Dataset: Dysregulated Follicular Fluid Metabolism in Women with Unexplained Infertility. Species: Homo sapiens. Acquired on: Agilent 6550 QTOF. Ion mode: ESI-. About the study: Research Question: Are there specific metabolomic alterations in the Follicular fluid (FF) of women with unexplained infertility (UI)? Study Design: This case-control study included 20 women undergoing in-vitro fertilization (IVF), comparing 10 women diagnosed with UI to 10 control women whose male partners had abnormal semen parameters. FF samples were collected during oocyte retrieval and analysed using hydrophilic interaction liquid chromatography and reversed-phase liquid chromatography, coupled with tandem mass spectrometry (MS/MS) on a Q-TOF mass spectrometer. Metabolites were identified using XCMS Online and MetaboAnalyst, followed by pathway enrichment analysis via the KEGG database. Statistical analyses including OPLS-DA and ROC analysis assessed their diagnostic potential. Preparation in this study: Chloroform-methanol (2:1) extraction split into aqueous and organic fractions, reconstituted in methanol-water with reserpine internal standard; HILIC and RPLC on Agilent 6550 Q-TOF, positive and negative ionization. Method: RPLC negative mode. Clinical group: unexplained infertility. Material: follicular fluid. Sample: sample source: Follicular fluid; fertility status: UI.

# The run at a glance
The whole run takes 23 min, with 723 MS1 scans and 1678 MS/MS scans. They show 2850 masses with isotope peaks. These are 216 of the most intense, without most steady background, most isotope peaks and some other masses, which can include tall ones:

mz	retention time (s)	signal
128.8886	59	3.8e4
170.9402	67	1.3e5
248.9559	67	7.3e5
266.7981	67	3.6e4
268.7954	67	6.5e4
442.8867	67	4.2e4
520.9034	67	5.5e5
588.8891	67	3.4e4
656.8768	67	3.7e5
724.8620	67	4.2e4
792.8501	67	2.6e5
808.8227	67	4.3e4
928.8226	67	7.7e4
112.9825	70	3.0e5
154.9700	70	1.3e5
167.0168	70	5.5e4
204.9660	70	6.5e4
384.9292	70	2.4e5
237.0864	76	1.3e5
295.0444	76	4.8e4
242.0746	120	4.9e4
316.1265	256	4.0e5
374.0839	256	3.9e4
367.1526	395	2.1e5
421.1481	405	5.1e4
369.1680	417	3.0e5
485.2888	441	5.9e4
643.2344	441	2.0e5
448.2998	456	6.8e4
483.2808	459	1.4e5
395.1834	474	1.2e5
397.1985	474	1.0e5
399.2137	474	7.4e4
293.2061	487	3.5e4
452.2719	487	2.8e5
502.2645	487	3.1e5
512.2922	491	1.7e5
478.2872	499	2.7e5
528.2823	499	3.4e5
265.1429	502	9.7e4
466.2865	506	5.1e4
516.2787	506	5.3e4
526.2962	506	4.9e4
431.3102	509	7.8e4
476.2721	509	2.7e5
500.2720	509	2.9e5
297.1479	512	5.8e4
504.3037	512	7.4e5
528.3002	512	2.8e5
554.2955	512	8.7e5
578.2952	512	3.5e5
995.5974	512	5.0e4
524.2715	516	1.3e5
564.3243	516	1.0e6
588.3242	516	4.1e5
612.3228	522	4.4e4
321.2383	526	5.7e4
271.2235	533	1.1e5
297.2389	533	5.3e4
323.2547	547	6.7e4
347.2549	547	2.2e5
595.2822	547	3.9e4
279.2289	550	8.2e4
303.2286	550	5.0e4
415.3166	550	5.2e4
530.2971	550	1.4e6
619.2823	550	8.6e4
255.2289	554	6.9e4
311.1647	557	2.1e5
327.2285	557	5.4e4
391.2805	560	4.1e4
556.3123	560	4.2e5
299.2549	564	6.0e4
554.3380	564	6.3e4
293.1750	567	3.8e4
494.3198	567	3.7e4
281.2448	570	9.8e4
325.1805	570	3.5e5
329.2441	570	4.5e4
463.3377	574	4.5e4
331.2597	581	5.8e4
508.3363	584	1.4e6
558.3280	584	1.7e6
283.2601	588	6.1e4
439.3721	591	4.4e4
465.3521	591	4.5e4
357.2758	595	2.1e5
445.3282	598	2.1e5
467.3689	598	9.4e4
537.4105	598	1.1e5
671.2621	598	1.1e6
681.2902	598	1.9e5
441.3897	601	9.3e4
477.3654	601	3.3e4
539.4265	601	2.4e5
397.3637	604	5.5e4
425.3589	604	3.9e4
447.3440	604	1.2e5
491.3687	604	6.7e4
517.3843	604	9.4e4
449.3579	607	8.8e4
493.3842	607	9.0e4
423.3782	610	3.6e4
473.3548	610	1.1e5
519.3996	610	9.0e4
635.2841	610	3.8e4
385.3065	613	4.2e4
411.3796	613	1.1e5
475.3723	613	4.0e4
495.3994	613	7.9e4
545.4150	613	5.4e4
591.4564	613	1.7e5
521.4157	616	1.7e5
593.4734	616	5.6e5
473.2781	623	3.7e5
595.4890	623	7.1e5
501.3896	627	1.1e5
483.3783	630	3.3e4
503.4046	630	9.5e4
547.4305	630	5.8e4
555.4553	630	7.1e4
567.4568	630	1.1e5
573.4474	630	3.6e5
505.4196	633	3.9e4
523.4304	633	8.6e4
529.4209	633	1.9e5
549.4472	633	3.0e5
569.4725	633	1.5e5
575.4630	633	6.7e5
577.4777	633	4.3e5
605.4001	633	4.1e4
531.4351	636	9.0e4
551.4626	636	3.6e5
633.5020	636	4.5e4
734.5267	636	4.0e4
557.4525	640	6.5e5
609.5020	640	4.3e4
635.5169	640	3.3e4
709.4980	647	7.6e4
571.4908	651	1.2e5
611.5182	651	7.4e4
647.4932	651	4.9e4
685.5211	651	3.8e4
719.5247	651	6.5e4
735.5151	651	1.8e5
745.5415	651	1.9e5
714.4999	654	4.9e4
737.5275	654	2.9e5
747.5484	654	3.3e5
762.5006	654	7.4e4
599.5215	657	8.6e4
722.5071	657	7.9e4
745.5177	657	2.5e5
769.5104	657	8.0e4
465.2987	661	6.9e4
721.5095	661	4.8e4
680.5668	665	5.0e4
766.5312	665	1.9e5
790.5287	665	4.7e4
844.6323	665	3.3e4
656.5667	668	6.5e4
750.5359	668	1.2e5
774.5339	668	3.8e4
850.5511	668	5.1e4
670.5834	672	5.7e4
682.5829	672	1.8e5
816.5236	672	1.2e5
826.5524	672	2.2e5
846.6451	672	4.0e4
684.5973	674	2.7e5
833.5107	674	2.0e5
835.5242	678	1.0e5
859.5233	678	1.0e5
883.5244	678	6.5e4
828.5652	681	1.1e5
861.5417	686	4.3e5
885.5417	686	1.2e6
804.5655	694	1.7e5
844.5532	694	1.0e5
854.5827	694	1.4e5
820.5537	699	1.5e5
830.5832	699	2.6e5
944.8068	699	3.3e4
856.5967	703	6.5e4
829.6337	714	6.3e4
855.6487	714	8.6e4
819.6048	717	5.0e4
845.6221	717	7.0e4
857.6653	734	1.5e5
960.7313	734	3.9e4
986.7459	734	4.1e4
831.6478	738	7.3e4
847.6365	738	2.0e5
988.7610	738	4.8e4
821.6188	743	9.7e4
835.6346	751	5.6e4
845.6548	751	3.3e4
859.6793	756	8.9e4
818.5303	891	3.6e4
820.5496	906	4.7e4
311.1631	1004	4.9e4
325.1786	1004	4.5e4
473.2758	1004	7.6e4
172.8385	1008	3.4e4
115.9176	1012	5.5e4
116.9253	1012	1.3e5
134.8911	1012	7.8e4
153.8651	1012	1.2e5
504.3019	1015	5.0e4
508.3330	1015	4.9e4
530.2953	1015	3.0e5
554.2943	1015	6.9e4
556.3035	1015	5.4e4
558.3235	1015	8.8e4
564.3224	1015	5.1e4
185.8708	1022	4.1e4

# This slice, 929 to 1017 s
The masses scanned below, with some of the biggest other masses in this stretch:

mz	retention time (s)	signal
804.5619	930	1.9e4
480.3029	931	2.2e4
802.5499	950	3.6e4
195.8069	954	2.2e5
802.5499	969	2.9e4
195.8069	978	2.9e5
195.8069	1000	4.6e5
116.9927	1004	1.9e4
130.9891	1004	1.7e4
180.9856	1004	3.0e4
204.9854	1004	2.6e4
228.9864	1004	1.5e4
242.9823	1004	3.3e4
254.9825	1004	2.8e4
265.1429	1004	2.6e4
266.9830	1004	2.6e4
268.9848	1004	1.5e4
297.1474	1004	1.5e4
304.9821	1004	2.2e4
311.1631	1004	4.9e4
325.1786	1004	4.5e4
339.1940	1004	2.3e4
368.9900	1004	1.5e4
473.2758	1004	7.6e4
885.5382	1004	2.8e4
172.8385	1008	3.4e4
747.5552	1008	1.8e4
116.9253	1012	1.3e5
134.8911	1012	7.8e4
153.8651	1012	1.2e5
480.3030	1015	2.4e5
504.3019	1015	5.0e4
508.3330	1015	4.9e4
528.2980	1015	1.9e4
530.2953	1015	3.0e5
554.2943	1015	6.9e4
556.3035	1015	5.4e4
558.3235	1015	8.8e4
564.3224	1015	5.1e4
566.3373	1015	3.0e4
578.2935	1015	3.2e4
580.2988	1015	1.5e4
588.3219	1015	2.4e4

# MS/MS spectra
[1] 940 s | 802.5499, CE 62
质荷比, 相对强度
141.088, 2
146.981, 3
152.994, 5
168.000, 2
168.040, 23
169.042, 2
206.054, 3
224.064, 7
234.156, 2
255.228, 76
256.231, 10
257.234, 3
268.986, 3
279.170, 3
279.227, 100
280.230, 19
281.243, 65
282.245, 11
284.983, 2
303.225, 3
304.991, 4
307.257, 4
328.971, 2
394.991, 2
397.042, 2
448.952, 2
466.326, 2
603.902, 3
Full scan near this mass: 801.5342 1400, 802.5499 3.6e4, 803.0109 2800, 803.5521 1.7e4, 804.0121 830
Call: Composition C43H81NO10P-; not identified further. A better scan would help confirm this.

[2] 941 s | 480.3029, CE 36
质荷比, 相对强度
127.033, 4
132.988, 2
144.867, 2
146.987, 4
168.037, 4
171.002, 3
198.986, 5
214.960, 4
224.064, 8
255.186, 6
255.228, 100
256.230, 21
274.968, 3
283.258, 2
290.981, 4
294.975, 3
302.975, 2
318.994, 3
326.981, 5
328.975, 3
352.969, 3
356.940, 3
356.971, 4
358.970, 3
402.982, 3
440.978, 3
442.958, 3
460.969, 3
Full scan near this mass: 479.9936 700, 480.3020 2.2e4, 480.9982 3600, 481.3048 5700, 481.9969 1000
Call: Likely formula C25H43N3O6 ([M-H]-, ion C25H42N3O6-). (p = 0.75).
Peak formulas, by exact mass:
- 255.186 = C17H23N2-
Structure candidates for C25H43N3O6 [M-H]-, most likely first:
- P-Ara-C, CCCCCCCCCCCCCCCC(=O)OCC1OC(n2ccc(N)nc2=O)C(O)C1O (0.48)
- none of these (0.52)

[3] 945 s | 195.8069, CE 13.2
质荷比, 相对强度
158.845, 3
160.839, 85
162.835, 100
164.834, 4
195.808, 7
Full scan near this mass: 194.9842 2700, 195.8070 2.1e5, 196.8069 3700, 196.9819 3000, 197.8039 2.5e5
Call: Likely inorganic or metal-containing ion. (p = 0.80)

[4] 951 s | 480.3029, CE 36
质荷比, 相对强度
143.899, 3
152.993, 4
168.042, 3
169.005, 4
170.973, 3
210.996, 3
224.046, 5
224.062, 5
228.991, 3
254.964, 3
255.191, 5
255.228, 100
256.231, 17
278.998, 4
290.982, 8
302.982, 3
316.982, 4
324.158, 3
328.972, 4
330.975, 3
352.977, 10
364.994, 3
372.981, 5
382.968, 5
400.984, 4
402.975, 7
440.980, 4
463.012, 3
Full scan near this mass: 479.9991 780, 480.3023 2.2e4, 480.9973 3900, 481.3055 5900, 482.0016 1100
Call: Best ion formula, uncertain: C23H47NO7P-. A better scan would help confirm this. Much of the strong signal is not assigned to this ion.

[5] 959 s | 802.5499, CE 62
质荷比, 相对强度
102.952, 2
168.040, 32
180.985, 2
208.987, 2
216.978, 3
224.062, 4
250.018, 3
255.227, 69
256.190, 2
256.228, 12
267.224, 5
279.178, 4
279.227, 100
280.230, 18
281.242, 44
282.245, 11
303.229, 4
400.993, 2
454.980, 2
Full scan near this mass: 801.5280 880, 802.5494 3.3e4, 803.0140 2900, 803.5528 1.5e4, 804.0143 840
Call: Composition C43H81NO10P-; not identified further. A better scan would help confirm this.

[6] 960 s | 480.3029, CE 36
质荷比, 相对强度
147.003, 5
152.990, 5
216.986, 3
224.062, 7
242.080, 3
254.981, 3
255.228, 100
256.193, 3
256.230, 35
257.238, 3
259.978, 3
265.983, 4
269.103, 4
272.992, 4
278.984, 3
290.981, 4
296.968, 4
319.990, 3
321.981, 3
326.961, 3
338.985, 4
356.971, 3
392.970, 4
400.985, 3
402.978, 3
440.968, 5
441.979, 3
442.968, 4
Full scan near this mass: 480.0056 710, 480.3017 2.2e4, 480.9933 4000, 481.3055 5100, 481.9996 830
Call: Best ion formula, uncertain: C23H47NO7P-. Much of the strong signal is not assigned to this ion.

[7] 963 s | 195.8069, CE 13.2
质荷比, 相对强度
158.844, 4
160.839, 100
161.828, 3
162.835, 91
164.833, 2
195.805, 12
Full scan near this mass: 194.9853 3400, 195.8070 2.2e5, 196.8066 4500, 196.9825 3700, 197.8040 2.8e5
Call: Likely inorganic or metal-containing ion. (p = 0.80)

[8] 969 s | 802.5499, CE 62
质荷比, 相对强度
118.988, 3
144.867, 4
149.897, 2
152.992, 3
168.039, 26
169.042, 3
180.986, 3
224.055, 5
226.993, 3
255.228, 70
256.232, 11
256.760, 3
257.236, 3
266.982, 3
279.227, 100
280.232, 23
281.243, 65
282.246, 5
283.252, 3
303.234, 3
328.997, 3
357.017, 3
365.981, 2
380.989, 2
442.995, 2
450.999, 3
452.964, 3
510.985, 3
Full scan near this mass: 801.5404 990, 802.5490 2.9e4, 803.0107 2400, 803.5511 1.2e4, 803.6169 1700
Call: Composition C43H81NO10P-; not identified further. A better scan would help confirm this.

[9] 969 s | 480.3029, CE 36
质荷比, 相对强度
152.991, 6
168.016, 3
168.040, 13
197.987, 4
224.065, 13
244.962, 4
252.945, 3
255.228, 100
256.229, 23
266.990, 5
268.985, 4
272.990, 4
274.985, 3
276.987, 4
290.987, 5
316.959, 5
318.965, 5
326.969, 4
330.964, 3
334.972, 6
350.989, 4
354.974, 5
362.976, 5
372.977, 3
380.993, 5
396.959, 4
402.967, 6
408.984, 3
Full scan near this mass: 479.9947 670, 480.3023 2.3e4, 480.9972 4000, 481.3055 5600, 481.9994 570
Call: Likely formula C25H43N3O6 ([M-H]-, ion C25H42N3O6-). (p = 0.75).
Peak formulas, by exact mass:
- 224.065 = C9H10N3O4-
Structure candidates for C25H43N3O6 [M-H]-, most likely first:
- P-Ara-C, CCCCCCCCCCCCCCCC(=O)OCC1OC(n2ccc(N)nc2=O)C(O)C1O (0.44)
- CCCCCCCCCCCCCCCC(=O)OC1C(CO)OC(n2ccc(N)nc2=O)C1O (0.04)
- none of these (0.52)

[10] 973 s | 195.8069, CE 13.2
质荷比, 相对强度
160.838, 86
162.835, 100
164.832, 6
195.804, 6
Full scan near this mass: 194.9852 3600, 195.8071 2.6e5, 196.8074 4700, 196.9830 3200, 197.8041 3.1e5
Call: Likely inorganic or metal-containing ion. (p = 0.80)

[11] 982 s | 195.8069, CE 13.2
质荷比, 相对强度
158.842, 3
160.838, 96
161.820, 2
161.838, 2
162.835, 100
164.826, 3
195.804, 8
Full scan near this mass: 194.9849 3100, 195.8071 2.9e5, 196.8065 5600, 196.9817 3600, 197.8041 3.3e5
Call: Likely inorganic or metal-containing ion. (p = 0.80)

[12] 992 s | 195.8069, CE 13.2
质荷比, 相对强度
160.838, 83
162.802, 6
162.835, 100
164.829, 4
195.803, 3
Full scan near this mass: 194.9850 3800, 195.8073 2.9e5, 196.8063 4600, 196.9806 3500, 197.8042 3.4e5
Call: Likely inorganic or metal-containing ion. (p = 0.80)

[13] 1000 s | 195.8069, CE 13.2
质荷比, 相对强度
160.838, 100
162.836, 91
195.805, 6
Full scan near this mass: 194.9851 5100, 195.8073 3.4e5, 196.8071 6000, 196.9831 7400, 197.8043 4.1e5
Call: Likely inorganic or metal-containing ion. (p = 0.80)

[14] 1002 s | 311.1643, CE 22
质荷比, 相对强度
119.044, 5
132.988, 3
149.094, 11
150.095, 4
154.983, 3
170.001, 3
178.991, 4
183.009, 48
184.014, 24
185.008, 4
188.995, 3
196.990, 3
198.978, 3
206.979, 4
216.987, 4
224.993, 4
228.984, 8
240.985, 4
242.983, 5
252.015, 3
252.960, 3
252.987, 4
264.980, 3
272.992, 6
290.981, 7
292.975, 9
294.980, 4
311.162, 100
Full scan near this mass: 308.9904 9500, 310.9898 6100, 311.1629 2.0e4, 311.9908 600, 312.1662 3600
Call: Best ion formula, uncertain: C20H23O3-. A better scan would help confirm this.

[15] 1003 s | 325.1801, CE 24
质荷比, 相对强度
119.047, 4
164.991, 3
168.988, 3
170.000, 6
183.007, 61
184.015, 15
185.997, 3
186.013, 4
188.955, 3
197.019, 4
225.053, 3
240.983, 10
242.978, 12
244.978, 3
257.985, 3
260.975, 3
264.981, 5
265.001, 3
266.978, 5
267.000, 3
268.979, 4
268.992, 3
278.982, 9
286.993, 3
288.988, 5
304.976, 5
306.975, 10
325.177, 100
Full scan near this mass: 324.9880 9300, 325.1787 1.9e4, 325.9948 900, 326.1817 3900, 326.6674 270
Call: Ranked ion formulas (unconfirmed): C21H25O3-, score 0.24.

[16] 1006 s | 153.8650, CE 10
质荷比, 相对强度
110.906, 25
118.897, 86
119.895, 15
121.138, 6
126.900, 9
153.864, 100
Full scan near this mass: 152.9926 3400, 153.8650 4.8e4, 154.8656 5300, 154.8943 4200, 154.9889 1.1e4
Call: Likely inorganic or metal-containing ion. A better scan would help confirm this. (p = 0.78)

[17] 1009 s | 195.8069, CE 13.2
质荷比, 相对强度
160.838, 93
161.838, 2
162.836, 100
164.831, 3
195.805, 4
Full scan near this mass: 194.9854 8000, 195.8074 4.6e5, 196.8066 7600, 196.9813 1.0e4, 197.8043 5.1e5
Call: Likely inorganic or metal-containing ion. (p = 0.80)

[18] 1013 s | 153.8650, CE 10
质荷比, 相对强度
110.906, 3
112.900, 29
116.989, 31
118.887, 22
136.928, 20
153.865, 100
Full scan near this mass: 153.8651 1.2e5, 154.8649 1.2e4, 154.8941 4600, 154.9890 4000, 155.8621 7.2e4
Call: Likely inorganic or metal-containing ion. A better scan would help confirm this. (p = 0.77)

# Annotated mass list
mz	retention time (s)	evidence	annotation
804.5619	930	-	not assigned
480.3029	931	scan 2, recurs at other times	probably C25H43N3O6 [M-H]- (perhaps background, or a peak's tail)
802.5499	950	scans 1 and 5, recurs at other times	probably C43H81NO10P- (perhaps background, or a peak's tail)
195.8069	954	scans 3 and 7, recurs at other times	probably an inorganic or metal-containing ion (perhaps background, or a peak's tail)
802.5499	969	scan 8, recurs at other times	probably C43H81NO10P- (perhaps background, or a peak's tail)
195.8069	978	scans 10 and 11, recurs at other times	probably an inorganic or metal-containing ion (perhaps background, or a peak's tail)
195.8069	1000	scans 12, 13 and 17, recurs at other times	probably an inorganic or metal-containing ion (perhaps background, or a peak's tail)
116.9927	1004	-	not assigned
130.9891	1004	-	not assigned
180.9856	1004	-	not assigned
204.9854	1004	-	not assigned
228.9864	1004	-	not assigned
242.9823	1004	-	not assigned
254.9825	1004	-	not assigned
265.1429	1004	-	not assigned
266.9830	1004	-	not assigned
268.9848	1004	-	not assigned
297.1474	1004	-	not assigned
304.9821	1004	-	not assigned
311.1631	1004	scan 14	tentatively C20H23O3-
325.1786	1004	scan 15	not assigned
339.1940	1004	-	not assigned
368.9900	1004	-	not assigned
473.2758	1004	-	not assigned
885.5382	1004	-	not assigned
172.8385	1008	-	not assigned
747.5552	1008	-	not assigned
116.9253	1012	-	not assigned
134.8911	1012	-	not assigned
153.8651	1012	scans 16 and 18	probably an inorganic or metal-containing ion
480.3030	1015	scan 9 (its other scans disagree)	probably C25H43N3O6 [M-H]-
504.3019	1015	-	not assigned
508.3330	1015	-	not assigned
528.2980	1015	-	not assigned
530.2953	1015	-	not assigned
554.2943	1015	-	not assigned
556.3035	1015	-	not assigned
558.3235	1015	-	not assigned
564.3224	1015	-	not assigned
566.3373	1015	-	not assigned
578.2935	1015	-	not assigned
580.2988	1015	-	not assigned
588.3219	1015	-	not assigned